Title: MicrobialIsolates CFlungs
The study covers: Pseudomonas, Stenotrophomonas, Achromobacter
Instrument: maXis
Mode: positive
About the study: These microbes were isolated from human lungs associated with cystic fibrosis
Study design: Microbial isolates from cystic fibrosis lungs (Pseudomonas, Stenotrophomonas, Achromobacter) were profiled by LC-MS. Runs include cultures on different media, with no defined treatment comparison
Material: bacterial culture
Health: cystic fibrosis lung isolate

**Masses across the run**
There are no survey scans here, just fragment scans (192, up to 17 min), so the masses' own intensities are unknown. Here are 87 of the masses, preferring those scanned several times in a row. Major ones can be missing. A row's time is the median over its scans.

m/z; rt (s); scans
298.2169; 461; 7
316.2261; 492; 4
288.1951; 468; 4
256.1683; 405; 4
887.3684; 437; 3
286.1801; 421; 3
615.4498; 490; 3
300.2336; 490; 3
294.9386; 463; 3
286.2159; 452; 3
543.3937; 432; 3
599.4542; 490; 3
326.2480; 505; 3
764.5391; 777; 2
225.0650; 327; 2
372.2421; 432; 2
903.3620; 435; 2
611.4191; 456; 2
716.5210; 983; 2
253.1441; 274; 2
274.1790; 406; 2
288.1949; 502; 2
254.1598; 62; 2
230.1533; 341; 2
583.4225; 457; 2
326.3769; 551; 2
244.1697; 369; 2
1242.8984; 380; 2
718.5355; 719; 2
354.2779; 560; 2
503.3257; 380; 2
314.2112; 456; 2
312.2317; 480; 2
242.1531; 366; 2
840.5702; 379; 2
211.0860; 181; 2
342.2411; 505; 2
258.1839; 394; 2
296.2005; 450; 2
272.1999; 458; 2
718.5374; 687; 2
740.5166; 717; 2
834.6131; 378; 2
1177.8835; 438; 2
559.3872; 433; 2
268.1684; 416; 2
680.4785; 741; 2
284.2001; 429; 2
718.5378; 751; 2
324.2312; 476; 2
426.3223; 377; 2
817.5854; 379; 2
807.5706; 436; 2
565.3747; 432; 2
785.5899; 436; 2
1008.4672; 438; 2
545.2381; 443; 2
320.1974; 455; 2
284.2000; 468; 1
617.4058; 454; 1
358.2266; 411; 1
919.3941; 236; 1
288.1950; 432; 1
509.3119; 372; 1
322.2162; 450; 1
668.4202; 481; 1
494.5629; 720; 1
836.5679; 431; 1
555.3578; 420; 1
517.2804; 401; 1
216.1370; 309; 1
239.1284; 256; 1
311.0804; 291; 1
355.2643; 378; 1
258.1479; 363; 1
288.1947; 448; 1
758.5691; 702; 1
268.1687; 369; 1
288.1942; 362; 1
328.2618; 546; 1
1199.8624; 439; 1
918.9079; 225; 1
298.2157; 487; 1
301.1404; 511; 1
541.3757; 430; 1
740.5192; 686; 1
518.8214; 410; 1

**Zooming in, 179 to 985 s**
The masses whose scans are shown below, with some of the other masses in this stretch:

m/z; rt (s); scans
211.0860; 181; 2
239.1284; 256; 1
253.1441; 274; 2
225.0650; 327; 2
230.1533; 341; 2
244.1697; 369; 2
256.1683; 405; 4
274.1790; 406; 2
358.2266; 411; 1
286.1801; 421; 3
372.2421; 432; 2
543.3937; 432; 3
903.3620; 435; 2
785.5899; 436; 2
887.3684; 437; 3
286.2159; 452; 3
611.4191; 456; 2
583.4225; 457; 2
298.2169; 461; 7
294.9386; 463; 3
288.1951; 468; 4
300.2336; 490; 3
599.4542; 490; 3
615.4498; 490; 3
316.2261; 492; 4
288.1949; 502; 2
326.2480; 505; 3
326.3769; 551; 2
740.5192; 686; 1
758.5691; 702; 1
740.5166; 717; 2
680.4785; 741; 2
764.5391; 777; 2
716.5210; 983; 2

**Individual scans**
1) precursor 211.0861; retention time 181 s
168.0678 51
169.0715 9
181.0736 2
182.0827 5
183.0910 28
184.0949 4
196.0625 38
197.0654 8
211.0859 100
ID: [M+H]+ of C13H10N2O, probably Pyocyanin, C[n+]1c2ccccc2nc2c([O-])cccc21. Class: Diazanaphthalenes.
Assigned peaks: m/z 181.0736 C12H9N2+ (loss of CH2O); m/z 183.0910 C12H11N2+ (loss of CO); m/z 211.0859 C13H11N2O+ precursor
Chance of each structure for C13H10N2O [M+H]+: Pyocyanin, C[n+]1c2ccccc2nc2c([O-])cccc21 81%; other 19%

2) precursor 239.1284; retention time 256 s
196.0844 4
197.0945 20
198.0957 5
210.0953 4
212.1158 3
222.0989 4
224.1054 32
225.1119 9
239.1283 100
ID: Best ion formula, uncertain: C14H15N4+.
Assigned peaks: m/z 196.0844 C12H10N3+ (loss of C2H5N); m/z 212.1158 C13H14N3+ (loss of HCN); m/z 225.1119 C13H13N4+ (loss of CH2); m/z 239.1283 C14H15N4+ precursor

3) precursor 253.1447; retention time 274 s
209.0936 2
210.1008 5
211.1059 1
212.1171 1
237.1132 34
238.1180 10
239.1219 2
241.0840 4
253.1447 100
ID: Tentatively Neutral Red Base, Cc1cc2nc3ccc(N(C)C)cc3nc2cc1N (C15H16N4, [M+H]+).
Assigned peaks: m/z 210.1008 C13H12N3+ (loss of C2H5N); m/z 237.1132 C14H13N4+ (loss of CH4); m/z 253.1447 C15H17N4+ precursor
Chance of each structure: Neutral Red Base, Cc1cc2nc3ccc(N(C)C)cc3nc2cc1N as [M+H]+ 70%; 2-N,2-N,10-trimethylphenazin-10-ium-2,8-diamine, CN(C)c1ccc2nc3ccc(N)cc3[n+](C)c2c1 as [M]+ 8%; other 22%

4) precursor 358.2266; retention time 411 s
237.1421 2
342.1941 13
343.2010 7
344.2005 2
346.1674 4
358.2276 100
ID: Tentatively CNc1ccc(C(=C2C=CC(=[N+](C)C)C=C2)c2ccc(N(C)C)cc2)cc1 (C24H28N3, [M]+). Class: Benzene and substituted derivatives.
Assigned peaks: m/z 342.1941 C23H24N3+ (loss of CH4); m/z 358.2276 C24H28N3+ precursor
Chance of each structure for C24H28N3 [M]+: CNc1ccc(C(=C2C=CC(=[N+](C)C)C=C2)c2ccc(N(C)C)cc2)cc1 58%; other 42%

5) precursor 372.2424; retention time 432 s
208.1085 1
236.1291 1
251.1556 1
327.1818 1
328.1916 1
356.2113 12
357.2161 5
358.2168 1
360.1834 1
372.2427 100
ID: [M]+ of C25H30N3, probably Gentian violet cation, CN(C)c1ccc(C(=C2C=CC(=[N+](C)C)C=C2)c2ccc(N(C)C)cc2)cc1.
Assigned peaks: m/z 251.1556 C17H19N2+ (loss of C8H11N); m/z 327.1818 C23H23N2+ (loss of C2H7N); m/z 356.2113 C24H26N3+ (loss of CH4); m/z 372.2427 C25H30N3+ precursor
Chance of each structure: Gentian violet cation, CN(C)c1ccc(C(=C2C=CC(=[N+](C)C)C=C2)c2ccc(N(C)C)cc2)cc1 as [M]+ 87%; methylrosaniline, CN(C)c1ccc(C(O)(c2ccc(N(C)C)cc2)c2ccc(N(C)C)cc2)cc1 as [M+H-H2O]+ 4%; other 9%

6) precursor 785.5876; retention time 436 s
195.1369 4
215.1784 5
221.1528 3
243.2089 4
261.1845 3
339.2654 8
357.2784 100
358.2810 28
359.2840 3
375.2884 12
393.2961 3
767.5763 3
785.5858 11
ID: The ion is C48H81O8+. A better scan would help confirm this.
Assigned peaks: m/z 215.1784 C16H23+; m/z 243.2089 C18H27+; m/z 339.2654 C24H35O+; m/z 357.2784 C24H37O2+; m/z 375.2884 C24H39O3+; m/z 785.5858 C48H81O8+ precursor

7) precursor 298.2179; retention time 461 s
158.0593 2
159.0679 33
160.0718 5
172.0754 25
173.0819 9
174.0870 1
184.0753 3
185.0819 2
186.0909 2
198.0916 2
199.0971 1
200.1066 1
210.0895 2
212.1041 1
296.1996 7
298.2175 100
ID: Tentatively CCCCCCCCC=CCc1cc(=O)c2ccccc2[nH]1 or a related isomer (C20H27NO, [M+H]+). Class: Quinolines and derivatives.
Assigned peaks: m/z 158.0593 C10H8NO+ (loss of C10H20); m/z 172.0754 C11H10NO+ (loss of C9H18); m/z 184.0753 C12H10NO+ (loss of C8H18); m/z 186.0909 C12H12NO+ (loss of C8H16); m/z 198.0916 C13H12NO+ (loss of C7H16); m/z 212.1041 C14H14NO+ (loss of C6H14); m/z 298.2175 C20H28NO+ precursor

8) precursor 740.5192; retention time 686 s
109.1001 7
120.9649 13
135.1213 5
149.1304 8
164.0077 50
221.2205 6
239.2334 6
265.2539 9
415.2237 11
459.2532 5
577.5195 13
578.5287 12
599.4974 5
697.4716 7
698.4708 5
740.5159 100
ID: Likely formula C39H76NO8P ([M+Na]+, ion C39H76NNaO8P+). Class: Glycerophospholipids.
Assigned peaks: m/z 164.0077 C2H8NNaO4P+; m/z 239.2334 C16H31O+; m/z 265.2539 C18H33O+; m/z 459.2532 C23H40O7P+; m/z 599.4974 C37H68NaO4+ (loss of C2H8NO4P); m/z 697.4716 C37H71NaO8P+ (loss of C2H5N); m/z 698.4708 C36H70NNaO8P+ (loss of C3H6); m/z 740.5159 C39H76NNaO8P+ precursor

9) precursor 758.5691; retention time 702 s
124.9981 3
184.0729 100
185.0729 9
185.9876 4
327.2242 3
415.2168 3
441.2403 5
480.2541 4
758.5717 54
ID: Tentatively the lipid PC 34:2 (C42H80NO8P, [M+H]+).

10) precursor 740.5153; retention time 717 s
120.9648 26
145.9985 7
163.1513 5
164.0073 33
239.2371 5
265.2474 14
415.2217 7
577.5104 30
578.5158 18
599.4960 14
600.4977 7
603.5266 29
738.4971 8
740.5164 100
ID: Likely formula C39H76NO8P ([M+Na]+, ion C39H76NNaO8P+). Class: Glycerophospholipids.
Assigned peaks: m/z 164.0073 C2H8NNaO4P+; m/z 239.2371 C16H31O+; m/z 265.2474 C16H34NaO+; m/z 599.4960 C37H68NaO4+ (loss of C2H8NO4P); m/z 740.5164 C39H76NNaO8P+ precursor

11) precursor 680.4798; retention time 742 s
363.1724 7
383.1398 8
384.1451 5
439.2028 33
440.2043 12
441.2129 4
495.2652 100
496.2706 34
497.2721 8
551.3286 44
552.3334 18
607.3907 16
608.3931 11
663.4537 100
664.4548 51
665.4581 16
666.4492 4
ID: [M+NH4]+ of C42H63O4P, probably Tris(2,4-di-tert-butylphenyl)phosphate, CC(C)(C)c1ccc(OP(=O)(Oc2ccc(C(C)(C)C)cc2C(C)(C)C)Oc2ccc(C(C)(C)C)cc2C(C)(C)C)c(C(C)(C)C)c1. Class: Organic phosphoric acids and derivatives.
Assigned peaks: m/z 383.1398 C22H24O4P+; m/z 439.2028 C26H32O4P+; m/z 495.2652 C30H40O4P+ (loss of C12H27N); m/z 551.3286 C34H48O4P+ (loss of C8H19N); m/z 607.3907 C38H56O4P+ (loss of C4H11N); m/z 663.4537 C42H64O4P+ (loss of NH3)
Chance of each structure for C42H63O4P [M+NH4]+: Tris(2,4-di-tert-butylphenyl)phosphate, CC(C)(C)c1ccc(OP(=O)(Oc2ccc(C(C)(C)C)cc2C(C)(C)C)Oc2ccc(C(C)(C)C)cc2C(C)(C)C)c(C(C)(C)C)c1 79%; other 21%

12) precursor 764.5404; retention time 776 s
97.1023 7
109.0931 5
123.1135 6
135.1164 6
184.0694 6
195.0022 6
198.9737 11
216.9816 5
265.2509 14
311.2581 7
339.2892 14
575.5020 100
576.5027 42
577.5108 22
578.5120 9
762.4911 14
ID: Likely formula C40H75O10P ([M+NH4]+, ion C40H79NO10P+).
Assigned peaks: m/z 97.1023 C7H13+; m/z 135.1164 C10H15+; m/z 265.2509 C18H33O+; m/z 311.2581 C19H35O3+; m/z 339.2892 C21H39O3+; m/z 575.5020 C37H67O4+

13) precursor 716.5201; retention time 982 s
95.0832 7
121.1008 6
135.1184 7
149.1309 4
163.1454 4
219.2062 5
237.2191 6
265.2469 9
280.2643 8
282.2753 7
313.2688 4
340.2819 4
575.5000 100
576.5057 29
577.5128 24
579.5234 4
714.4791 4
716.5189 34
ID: Best ion formula, uncertain: C39H75NO8P+. A better scan would help confirm this.
Assigned peaks: m/z 121.1008 C9H13+; m/z 149.1309 C11H17+; m/z 237.2191 C16H29O+; m/z 280.2643 C18H34NO+; m/z 282.2753 C18H36NO+; m/z 313.2688 C19H37O3+; m/z 340.2819 C20H38NO3+; m/z 575.5000 C37H67O4+ (loss of C2H8NO4P); m/z 716.5189 C39H75NO8P+ precursor

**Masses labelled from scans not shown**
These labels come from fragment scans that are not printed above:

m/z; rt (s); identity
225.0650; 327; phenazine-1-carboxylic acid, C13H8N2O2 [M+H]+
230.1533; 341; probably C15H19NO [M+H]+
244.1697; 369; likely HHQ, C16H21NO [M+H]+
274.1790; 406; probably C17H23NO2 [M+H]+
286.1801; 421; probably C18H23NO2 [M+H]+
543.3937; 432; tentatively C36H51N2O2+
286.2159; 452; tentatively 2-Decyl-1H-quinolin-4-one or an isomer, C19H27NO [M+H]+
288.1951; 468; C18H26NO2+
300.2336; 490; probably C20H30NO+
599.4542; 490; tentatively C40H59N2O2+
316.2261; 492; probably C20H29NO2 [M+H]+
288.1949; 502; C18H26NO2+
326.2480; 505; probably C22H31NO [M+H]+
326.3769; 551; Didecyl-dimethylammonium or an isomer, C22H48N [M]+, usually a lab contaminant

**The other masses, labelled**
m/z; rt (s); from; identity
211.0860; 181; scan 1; likely Pyocyanin, C13H10N2O [M+H]+
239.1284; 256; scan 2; tentatively C14H15N4+
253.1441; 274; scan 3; tentatively Neutral Red Base, C15H16N4 [M+H]+, usually a lab contaminant
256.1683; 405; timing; probably [M+H-H2O]+ of the molecule that gives 274.1790 (C17H23NO2)
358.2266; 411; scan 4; tentatively CNc1ccc(C(=C2C=CC(=[N+](C)C)C=C2)c2ccc(N(C)C)cc2)cc1, C24H28N3 [M]+, usually a lab contaminant
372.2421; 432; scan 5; likely Gentian violet cation, C25H30N3 [M]+, usually a lab contaminant
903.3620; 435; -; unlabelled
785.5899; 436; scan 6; probably C48H81O8+
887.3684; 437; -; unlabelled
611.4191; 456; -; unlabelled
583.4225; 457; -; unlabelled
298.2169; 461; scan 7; tentatively CCCCCCCCC=CCc1cc(=O)c2ccccc2[nH]1 or an isomer, C20H27NO [M+H]+
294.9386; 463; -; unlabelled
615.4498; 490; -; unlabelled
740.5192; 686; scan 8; probably C39H76NO8P [M+Na]+
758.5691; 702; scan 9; tentatively PC 34:2, C42H80NO8P [M+H]+
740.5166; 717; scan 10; probably C39H76NO8P [M+Na]+
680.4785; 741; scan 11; likely Tris(2,4-di-tert-butylphenyl)phosphate, C42H63O4P [M+NH4]+, usually a lab contaminant
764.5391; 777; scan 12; probably C40H75O10P [M+NH4]+
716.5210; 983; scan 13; tentatively C39H75NO8P+

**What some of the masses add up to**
- At 406 s, 2 masses probably come from one molecule, C17H23NO2: 274.1790 [M+H]+ and 256.1683 [M+H-H2O]+.